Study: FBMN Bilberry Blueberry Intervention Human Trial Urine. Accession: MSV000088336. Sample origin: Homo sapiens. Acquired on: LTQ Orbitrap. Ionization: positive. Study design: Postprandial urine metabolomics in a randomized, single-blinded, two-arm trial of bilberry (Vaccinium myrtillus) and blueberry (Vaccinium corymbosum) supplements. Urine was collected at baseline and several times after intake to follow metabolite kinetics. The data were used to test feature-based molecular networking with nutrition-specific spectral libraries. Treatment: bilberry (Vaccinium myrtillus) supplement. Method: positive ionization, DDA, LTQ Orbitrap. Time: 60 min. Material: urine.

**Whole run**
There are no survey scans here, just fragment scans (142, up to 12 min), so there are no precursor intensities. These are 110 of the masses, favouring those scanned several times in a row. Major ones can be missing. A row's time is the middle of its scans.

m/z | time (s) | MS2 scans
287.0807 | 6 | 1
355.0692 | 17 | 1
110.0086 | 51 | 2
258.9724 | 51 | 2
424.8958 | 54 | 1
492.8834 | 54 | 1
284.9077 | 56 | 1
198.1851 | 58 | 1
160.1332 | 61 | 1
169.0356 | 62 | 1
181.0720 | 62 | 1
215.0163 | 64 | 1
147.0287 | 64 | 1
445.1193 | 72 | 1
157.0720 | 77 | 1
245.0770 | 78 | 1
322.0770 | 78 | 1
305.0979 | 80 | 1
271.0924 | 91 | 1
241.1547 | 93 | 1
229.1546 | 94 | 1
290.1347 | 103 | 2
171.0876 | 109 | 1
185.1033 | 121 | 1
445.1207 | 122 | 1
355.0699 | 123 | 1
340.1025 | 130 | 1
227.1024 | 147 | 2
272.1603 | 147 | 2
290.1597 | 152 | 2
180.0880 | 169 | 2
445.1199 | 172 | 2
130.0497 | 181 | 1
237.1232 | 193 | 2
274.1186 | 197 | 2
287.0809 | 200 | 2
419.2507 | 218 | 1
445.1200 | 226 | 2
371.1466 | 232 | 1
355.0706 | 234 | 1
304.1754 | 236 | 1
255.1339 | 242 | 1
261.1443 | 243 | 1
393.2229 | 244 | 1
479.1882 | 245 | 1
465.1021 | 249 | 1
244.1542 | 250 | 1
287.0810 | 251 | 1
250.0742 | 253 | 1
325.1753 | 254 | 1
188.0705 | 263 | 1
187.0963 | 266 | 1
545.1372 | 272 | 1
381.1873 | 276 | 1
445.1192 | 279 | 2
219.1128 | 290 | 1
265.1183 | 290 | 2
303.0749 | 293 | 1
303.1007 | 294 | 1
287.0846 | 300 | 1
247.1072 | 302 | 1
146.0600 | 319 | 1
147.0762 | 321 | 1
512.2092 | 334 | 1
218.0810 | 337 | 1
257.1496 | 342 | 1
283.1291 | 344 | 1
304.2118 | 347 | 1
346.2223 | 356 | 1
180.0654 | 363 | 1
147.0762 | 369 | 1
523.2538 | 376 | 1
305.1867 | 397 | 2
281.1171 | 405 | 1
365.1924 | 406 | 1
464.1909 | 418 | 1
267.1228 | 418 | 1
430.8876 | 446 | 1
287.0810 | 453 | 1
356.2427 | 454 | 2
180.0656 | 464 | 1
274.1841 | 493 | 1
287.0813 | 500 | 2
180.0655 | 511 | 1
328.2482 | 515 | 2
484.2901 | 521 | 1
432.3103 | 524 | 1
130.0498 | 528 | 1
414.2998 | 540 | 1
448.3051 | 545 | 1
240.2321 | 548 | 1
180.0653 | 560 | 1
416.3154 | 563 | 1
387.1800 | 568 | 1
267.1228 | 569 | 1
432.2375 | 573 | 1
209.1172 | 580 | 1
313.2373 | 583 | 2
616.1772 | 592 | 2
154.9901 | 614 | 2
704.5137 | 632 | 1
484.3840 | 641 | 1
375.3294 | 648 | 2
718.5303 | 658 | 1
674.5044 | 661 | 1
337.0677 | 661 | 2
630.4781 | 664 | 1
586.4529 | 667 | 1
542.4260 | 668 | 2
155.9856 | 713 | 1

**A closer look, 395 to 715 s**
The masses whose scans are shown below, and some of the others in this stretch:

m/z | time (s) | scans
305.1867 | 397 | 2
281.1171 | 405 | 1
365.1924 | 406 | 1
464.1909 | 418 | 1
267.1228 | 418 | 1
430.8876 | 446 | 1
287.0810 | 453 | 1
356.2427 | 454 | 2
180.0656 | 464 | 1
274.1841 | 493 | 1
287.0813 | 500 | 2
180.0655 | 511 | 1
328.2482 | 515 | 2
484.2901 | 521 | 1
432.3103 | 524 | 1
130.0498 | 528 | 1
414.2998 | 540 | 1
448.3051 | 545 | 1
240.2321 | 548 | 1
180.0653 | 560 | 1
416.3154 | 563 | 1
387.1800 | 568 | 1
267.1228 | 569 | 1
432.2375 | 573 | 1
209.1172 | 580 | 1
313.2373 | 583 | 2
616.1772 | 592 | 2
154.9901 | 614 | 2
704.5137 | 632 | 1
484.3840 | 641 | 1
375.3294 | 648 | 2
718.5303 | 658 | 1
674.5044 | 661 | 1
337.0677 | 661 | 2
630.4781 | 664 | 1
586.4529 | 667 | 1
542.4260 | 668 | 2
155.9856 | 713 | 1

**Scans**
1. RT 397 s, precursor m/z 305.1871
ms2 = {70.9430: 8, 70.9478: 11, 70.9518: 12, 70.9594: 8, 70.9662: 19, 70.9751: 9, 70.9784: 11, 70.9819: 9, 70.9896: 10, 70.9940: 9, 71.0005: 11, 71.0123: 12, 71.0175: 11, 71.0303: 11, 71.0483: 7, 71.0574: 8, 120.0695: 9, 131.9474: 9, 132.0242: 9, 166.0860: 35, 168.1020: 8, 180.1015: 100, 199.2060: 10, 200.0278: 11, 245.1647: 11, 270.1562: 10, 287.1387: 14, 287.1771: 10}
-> Best ion formula, uncertain: C17H25N2O3+. This scan alone may not settle the call. Estimated probability 0.70.
Peak formulas, by exact mass:
- 71.0123: C3H3O2+
- 71.0483: C4H7O+
- 166.0860: C9H12NO2+
- 168.1020: C9H14NO2+
- 180.1015: C10H14NO2+
- 245.1647: C15H21N2O+ (C2H4O2 lost)

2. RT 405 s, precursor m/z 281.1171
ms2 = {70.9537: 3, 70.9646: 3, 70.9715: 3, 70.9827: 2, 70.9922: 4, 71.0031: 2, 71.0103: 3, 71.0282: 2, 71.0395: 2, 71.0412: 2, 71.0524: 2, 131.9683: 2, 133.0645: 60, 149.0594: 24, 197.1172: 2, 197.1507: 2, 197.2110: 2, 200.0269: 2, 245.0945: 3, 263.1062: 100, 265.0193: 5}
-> Best ion formula, uncertain: C18H17O3+. This scan alone may not settle the call. Estimated probability 0.85.
Peak formulas, by exact mass:
- 133.0645: C9H9O+
- 149.0594: C9H9O2+
- 263.1062: C18H15O2+ (H2O lost)

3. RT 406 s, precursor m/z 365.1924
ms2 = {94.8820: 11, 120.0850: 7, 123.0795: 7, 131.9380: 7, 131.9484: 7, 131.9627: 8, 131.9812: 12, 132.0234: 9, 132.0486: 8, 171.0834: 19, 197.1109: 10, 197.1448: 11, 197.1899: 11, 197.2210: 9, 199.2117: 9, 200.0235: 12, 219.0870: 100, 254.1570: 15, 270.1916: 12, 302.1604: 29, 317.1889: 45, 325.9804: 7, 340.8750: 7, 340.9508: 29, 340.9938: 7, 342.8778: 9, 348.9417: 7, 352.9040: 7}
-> Losses from the precursor: CH4S to 317.1889. Tentative formulas, best first: C16H33N2O3S2+ 0.34.

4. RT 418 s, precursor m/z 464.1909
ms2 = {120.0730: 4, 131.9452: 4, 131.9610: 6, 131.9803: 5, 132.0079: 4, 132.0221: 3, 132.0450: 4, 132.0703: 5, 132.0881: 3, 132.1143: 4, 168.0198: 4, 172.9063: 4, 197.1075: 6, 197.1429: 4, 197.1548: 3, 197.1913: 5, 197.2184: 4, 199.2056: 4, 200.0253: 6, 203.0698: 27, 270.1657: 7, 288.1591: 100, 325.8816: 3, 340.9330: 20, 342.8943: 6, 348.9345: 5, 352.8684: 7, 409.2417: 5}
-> Ion formula C23H30NO9+; adduct and structure open. Estimated probability 0.92.
Peak formulas, by exact mass:
- 203.0698: C12H11O3+
- 288.1591: C17H22NO3+
Chance of each structure for C23H29NO9 [M+H]+:
- CN1CCC23c4c5ccc(O)c4OC2C(OC2OC(C(=O)O)C(O)C(O)C2O)CCC3C1C5: 10%
- something else: 90%

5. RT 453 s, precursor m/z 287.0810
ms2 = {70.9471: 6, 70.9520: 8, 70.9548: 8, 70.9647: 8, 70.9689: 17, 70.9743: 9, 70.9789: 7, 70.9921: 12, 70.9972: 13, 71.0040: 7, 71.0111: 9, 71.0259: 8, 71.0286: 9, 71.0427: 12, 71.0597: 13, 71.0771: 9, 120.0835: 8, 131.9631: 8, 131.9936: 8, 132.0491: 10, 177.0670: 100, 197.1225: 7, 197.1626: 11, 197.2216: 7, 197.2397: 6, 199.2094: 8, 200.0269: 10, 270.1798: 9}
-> C9H21O6P2+; most likely C9H20O6P2 as [M+H]+. No structure assigned. This scan alone may not settle the call. Estimated probability 0.74.
Peak formulas, by exact mass:
- 177.0670: C7H14O3P+
Chance of each structure for C9H20O6P2 [M+H]+:
- CCC1(COP(C)(=O)OC)COP(C)(=O)OC1: 33%
- something else: 67%

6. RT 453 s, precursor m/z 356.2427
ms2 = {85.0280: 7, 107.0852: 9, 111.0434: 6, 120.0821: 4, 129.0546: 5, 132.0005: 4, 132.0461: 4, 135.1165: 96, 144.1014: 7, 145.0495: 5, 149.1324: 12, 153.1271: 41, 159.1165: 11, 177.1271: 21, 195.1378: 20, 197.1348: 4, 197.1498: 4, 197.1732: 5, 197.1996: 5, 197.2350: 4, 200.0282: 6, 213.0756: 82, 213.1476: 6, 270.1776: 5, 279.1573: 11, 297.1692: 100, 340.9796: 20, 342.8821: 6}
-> Ion formula C19H34NO5+; adduct and structure open. Estimated probability 1.00.
Peak formulas, by exact mass:
- 85.0280: C4H5O2+
- 107.0852: C8H11+
- 111.0434: C6H7O2+
- 129.0546: C6H9O3+
- 135.1165: C10H15+
- 144.1014: C7H14NO2+
- 145.0495: C6H9O4+
- 149.1324: C11H17+
- 153.1271: C10H17O+
- 159.1165: C12H15+
- 177.1271: C12H17O+
- 195.1378: C12H19O2+
- 213.0756: C10H13O5+
- 213.1476: C12H21O3+
- 297.1692: C16H25O5+ (C3H9N lost)

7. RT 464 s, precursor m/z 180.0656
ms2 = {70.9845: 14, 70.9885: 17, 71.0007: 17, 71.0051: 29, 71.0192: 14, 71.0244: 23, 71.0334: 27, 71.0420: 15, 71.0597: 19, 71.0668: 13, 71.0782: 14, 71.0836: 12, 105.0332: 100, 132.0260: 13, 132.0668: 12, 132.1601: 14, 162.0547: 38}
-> C9H10NO3+; most likely C9H9NO3 as [M+H]+. No structure assigned. Some main peaks are unassigned, so the spectrum may be mixed.

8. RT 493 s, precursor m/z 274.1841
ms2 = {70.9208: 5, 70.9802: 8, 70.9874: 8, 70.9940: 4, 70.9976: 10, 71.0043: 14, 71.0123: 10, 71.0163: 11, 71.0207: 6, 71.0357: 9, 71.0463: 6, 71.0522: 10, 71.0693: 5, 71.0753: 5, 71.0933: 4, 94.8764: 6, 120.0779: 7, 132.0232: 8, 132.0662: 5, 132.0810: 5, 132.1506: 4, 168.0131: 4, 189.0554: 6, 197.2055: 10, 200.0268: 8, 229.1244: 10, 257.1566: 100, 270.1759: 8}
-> Best ion formula, uncertain: C14H28NO2S+. This scan alone may not settle the call. Estimated probability 0.76.
Peak formulas, by exact mass:
- 70.9940: C3H3S+
- 71.0123: C3H3O2+
- 132.0810: C9H10N+
- 229.1244: C12H21O2S+ (C2H7N lost)
- 257.1566: C14H25O2S+ (NH3 lost)

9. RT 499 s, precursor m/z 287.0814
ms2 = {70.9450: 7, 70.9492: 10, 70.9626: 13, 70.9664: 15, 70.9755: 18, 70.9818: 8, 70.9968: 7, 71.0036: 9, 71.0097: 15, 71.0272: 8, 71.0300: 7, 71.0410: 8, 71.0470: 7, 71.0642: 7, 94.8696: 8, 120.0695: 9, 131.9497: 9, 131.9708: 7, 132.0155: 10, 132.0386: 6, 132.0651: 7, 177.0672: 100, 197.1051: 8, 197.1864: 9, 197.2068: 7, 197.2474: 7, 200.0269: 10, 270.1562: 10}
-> Best ion formula, uncertain: C9H21O6P2+. This scan alone may not settle the call. Estimated probability 0.72.
Peak formulas, by exact mass:
- 177.0672: C7H14O3P+
Chance of each structure for C9H20O6P2 [M+H]+:
- CCC1(COP(C)(=O)OC)COP(C)(=O)OC1: 24%
- something else: 76%

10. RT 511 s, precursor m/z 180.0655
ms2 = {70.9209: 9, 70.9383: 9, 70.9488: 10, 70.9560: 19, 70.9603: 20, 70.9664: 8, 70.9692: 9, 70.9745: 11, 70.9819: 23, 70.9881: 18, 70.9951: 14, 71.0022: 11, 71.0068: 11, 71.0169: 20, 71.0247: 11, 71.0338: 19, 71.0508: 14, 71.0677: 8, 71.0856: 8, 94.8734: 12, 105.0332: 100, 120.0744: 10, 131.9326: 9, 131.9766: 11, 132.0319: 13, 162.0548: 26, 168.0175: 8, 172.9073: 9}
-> Tentatively Hippuric acid, O=C(O)CNC(=O)c1ccccc1 (C9H9NO3, [M+H]+). Some main peaks are unassigned, so the spectrum may be mixed.

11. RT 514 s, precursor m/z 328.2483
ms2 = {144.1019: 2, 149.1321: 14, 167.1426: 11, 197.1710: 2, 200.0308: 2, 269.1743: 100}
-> Ion formula C18H34NO4+; adduct and structure open. Estimated probability 1.00. Likely class: Fatty Acyls.
Peak formulas, by exact mass:
- 149.1321: C11H17+
- 167.1426: C11H19O+
- 269.1743: C15H25O4+ (C3H9N lost)

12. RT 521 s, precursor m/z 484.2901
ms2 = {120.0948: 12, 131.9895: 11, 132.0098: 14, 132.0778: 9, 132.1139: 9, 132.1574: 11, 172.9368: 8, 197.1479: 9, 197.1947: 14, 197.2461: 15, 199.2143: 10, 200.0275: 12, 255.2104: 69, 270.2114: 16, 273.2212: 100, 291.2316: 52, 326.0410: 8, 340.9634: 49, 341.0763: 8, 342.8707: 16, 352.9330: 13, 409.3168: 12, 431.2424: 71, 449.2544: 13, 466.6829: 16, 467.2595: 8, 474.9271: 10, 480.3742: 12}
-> [M+NH4]+ of C25H38O8; a weak lead is Androsterone glucuronide, CC12CCC3C(CCC4CC(OC5OC(C(=O)O)C(O)C(O)C5O)CCC43C)C1CCC2=O or something close to it. Estimated probability 0.60. Likely class: Steroids and steroid derivatives.
Peak formulas, by exact mass:
- 255.2104: C19H27+
- 273.2212: C19H29O+
- 291.2316: C19H31O2+
- 431.2424: C25H35O6+ (2 H2O + NH3 lost)
Chance of each structure for C25H38O8 [M+NH4]+:
- Androsterone glucuronide, CC12CCC3C(CCC4CC(OC5OC(C(=O)O)C(O)C(O)C5O)CCC43C)C1CCC2=O: 25%
- 5alpha-dihydrotestosterone 17-O-(beta-glucuronate), CC12CCC(=O)CC1CCC1C2CCC2(C)C(OC3OC(C(=O)O)C(O)C(O)C3O)CCC12: 7%
- CC12CCC3C(CCC4CC(OC(=O)C5OC(O)C(O)C(O)C5O)CCC43C)C1CCC2=O: 5%
- CC12CCCC1C1C(=O)CC3CC(OC4OC(C(=O)O)C(O)C(O)C4O)CCC3(C)C1CC2: 4%
- something else: 59%

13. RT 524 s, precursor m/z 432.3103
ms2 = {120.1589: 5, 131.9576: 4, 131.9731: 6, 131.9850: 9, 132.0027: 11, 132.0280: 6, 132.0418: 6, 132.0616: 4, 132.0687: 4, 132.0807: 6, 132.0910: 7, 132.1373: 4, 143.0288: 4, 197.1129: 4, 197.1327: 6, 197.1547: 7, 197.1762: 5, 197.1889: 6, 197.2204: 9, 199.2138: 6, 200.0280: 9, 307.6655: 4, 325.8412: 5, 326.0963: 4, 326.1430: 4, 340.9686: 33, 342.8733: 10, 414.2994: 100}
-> Ion formula C26H42NO4+; adduct and structure open. Estimated probability 0.98.
Peak formulas, by exact mass:
- 132.0280: C4H6NO4+
- 132.0807: C9H10N+
- 132.1373: C7H18NO+
- 197.1327: C15H17+
- 197.1889: C13H25O+
- 414.2994: C26H40NO3+ (H2O lost)

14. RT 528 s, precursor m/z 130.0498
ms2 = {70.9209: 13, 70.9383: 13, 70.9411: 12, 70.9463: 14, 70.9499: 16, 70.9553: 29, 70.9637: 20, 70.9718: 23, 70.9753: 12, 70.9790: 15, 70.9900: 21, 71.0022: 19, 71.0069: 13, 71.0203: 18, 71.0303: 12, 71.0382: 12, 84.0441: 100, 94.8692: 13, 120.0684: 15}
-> C5H8NO3+; most likely C5H7NO3 as [M+H]+. No structure assigned. Some main peaks are unassigned, so the spectrum may be mixed.

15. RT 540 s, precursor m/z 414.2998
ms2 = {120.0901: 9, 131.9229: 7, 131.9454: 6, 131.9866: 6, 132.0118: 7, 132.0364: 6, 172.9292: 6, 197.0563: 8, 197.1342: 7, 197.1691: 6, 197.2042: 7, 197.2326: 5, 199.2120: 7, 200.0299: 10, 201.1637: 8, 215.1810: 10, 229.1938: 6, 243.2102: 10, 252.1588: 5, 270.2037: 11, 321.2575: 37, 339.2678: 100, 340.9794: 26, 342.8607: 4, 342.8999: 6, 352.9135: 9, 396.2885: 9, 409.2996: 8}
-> Ion formula C26H40NO3+; adduct and structure open. Estimated probability 0.99.
Peak formulas, by exact mass:
- 201.1637: C15H21+
- 229.1938: C17H25+
- 243.2102: C18H27+
- 252.1588: C14H22NO3+
- 321.2575: C24H33+ (C2H7NO3 lost)
- 339.2678: C24H35O+ (C2H5NO2 lost)
- 396.2885: C26H38NO2+ (H2O lost)

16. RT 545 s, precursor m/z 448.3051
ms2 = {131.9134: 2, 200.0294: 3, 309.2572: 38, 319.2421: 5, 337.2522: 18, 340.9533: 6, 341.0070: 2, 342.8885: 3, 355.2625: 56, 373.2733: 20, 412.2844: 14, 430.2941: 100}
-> Ion formula C26H42NO5+; adduct and structure open. Estimated probability 1.00.
Peak formulas, by exact mass:
- 309.2572: C23H33+
- 319.2421: C24H31+
- 337.2522: C24H33O+
- 355.2625: C24H35O2+ (C2H7NO3 lost)
- 373.2733: C24H37O3+ (C2H5NO2 lost)
- 412.2844: C26H38NO3+ (2 H2O lost)
- 430.2941: C26H40NO4+ (H2O lost)

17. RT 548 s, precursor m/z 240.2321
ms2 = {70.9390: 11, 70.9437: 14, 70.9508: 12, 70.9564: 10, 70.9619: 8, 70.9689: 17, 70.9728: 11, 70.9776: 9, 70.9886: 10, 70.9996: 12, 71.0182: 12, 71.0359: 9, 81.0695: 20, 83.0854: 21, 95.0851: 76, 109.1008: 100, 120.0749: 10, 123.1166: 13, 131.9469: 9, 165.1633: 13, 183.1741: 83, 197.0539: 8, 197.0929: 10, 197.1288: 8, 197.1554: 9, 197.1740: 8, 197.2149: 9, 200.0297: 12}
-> Ion formula C15H30NO+; adduct and structure open. Estimated probability 0.91.
Peak formulas, by exact mass:
- 81.0695: C6H9+
- 83.0854: C6H11+
- 95.0851: C7H11+
- 109.1008: C8H13+
- 123.1166: C9H15+
- 165.1633: C12H21+ (C3H9NO lost)
- 183.1741: C12H23O+ (C3H7N lost)

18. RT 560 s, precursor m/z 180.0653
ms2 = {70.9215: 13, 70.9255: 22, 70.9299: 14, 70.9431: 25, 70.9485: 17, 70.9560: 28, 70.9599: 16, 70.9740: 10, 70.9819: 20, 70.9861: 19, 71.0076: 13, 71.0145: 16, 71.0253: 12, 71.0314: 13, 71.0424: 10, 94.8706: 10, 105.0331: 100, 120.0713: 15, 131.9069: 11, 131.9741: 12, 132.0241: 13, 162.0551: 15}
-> C9H10NO3+; most likely C9H9NO3 as [M+H]+. No structure assigned. Some main peaks are unassigned, so the spectrum may be mixed.

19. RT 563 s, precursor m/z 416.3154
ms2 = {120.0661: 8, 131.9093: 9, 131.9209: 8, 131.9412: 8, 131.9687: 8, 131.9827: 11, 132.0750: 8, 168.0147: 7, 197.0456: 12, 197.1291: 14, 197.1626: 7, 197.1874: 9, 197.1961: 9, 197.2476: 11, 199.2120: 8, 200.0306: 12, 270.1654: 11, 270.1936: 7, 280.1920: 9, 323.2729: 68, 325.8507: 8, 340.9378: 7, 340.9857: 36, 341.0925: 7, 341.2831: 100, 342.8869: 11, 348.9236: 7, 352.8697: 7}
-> Ion formula C26H42NO3+; adduct and structure open. Estimated probability 0.99.
Peak formulas, by exact mass:
- 120.0661: C4H10NO3+
- 323.2729: C24H35+ (C2H7NO3 lost)
- 341.2831: C24H37O+ (C2H5NO2 lost)

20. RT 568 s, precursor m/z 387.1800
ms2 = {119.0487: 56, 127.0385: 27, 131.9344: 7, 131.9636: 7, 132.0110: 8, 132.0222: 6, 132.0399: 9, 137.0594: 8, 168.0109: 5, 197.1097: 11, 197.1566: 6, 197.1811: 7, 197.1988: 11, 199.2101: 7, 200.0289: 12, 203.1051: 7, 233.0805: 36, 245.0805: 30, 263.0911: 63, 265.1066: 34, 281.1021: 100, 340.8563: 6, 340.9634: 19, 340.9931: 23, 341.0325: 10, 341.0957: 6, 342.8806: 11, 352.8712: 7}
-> C22H27O6+; most likely C22H26O6 as [M+H]+. No structure assigned. Estimated probability 0.71.
Peak formulas, by exact mass:
- 119.0487: C8H7O+
- 127.0385: C6H7O3+
- 137.0594: C8H9O2+
- 233.0805: C13H13O4+
- 245.0805: C14H13O4+
- 263.0911: C14H15O5+
- 265.1066: C14H17O5+
- 281.1021: C14H17O6+
Chance of each structure for C22H26O6 [M+H]+:
- Cc1ccc(C2OC3COC(c4ccc(C)cc4)OC3C(C(O)CO)O2)cc1: 10%
- Cc1ccc(COC2OC3COC(c4ccc(C)cc4)OC3C(O)C2O)cc1: 5%
- something else: 85%

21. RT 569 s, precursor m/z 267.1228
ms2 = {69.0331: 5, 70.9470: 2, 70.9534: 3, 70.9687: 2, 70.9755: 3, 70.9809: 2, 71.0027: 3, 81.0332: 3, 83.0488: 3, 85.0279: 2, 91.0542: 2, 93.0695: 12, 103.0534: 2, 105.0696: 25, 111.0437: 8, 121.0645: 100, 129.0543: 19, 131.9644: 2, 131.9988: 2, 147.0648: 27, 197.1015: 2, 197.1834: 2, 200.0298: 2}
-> Ion formula C14H19O5+; adduct and structure open. Estimated probability 0.99.
Peak formulas, by exact mass:
- 69.0331: C4H5O+
- 93.0695: C7H9+
- 105.0696: C8H9+
- 111.0437: C6H7O2+
- 121.0645: C8H9O+
- 129.0543: C6H9O3+
- 147.0648: C6H11O4+

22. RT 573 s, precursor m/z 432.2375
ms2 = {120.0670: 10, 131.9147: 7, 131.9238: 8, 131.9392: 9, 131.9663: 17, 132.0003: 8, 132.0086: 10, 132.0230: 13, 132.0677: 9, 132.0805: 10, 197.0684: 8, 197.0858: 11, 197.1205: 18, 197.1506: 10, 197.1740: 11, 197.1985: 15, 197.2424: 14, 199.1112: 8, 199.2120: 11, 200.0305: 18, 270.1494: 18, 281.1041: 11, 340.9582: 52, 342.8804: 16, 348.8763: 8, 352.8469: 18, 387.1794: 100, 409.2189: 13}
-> Losses from the precursor: C2H7N to 387.1794.

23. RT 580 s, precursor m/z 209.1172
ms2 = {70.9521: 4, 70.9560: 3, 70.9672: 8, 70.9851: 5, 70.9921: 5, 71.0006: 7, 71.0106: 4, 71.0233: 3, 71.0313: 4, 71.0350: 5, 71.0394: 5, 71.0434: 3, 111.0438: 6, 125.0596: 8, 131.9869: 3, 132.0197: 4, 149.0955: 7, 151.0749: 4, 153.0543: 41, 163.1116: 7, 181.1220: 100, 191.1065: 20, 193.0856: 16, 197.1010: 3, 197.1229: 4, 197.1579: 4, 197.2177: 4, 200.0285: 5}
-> Ion formula C12H17O3+; adduct and structure open. Estimated probability 1.00.
Peak formulas, by exact mass:
- 111.0438: C6H7O2+ (C6H10O lost)
- 125.0596: C7H9O2+ (C5H8O lost)
- 149.0955: C10H13O+ (C2H4O2 lost)
- 151.0749: C9H11O2+ (C3H6O lost)
- 153.0543: C8H9O3+ (C4H8 lost)
- 163.1116: C11H15O+ (CH2O2 lost)
- 181.1220: C11H17O2+ (CO lost)
- 191.1065: C12H15O2+ (H2O lost)
- 193.0856: C11H13O3+ (CH4 lost)

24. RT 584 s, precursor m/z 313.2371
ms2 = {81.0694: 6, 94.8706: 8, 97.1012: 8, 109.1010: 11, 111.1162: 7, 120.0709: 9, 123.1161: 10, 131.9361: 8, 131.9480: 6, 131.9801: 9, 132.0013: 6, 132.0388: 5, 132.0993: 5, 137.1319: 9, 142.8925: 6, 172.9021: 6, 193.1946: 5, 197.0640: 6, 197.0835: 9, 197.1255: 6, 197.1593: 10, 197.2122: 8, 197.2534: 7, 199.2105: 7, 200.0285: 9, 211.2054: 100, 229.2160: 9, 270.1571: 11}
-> Ion formula C18H33O4+; adduct and structure open. Estimated probability 0.98.
Peak formulas, by exact mass:
- 81.0694: C6H9+
- 97.1012: C7H13+
- 109.1010: C8H13+
- 111.1162: C8H15+
- 123.1161: C9H15+
- 137.1319: C10H17+
- 193.1946: C14H25+
- 211.2054: C14H27O+
- 229.2160: C14H29O2+ (C4H4O2 lost)

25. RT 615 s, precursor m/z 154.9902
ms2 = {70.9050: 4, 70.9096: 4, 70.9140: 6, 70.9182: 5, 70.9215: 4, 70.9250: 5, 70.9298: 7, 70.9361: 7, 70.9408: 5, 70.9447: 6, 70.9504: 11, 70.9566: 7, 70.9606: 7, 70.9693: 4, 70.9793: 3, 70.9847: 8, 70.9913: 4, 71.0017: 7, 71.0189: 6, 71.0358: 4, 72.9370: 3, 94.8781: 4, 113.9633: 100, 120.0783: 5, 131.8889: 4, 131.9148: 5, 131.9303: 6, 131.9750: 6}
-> Likely inorganic or metal-containing ion. Estimated probability 0.80.

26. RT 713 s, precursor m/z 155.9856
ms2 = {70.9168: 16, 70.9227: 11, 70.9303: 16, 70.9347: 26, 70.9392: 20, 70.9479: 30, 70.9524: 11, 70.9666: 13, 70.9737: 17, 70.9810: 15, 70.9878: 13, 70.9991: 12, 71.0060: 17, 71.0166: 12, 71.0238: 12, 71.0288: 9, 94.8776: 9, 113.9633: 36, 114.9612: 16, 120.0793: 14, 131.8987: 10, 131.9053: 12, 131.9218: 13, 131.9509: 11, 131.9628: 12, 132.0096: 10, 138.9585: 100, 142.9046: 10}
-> Likely inorganic or metal-containing ion. Estimated probability 0.80.

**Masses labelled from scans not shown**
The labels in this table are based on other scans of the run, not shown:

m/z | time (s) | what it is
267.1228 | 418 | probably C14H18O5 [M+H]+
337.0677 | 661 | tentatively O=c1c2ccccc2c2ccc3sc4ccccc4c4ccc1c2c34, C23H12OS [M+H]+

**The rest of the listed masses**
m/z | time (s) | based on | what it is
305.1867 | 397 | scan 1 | tentatively C17H25N2O3+
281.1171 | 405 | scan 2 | tentatively C18H17O3+
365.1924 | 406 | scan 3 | no label
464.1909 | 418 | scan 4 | C23H30NO9+
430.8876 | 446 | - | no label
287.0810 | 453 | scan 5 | probably C9H20O6P2 [M+H]+
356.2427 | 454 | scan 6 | C19H34NO5+
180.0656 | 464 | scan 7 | probably C9H9NO3 [M+H]+ (the spectrum may be mixed)
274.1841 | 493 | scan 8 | tentatively C14H28NO2S+
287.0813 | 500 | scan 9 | tentatively C9H21O6P2+
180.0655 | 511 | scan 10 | tentatively Hippuric acid, C9H9NO3 [M+H]+ (the spectrum may be mixed)
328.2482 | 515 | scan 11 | C18H34NO4+
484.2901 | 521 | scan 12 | tentatively Androsterone glucuronide or an isomer, C25H38O8 [M+NH4]+
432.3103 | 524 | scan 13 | C26H42NO4+
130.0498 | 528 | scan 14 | probably C5H7NO3 [M+H]+ (the spectrum may be mixed)
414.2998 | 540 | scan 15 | C26H40NO3+
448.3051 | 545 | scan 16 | C26H42NO5+
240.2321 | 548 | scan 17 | C15H30NO+
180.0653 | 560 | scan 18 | probably C9H9NO3 [M+H]+ (the spectrum may be mixed)
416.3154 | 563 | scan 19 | C26H42NO3+
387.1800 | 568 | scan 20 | probably C22H26O6 [M+H]+
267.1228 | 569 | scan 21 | C14H19O5+
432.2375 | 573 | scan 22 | no label
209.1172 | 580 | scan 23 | C12H17O3+
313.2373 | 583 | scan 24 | C18H33O4+
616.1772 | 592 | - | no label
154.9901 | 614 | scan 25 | probably an inorganic or metal-containing ion
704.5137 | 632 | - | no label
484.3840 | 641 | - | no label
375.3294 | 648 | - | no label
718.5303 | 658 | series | probably a PEG-type polymer or detergent, one of a series with steps of C2H4O
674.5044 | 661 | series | probably a PEG-type polymer or detergent, one of a series with steps of C2H4O
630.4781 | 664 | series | probably a PEG-type polymer or detergent, one of a series with steps of C2H4O
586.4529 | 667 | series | probably a PEG-type polymer or detergent, one of a series with steps of C2H4O
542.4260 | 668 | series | probably a PEG-type polymer or detergent, one of a series with steps of C2H4O
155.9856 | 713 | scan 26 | probably an inorganic or metal-containing ion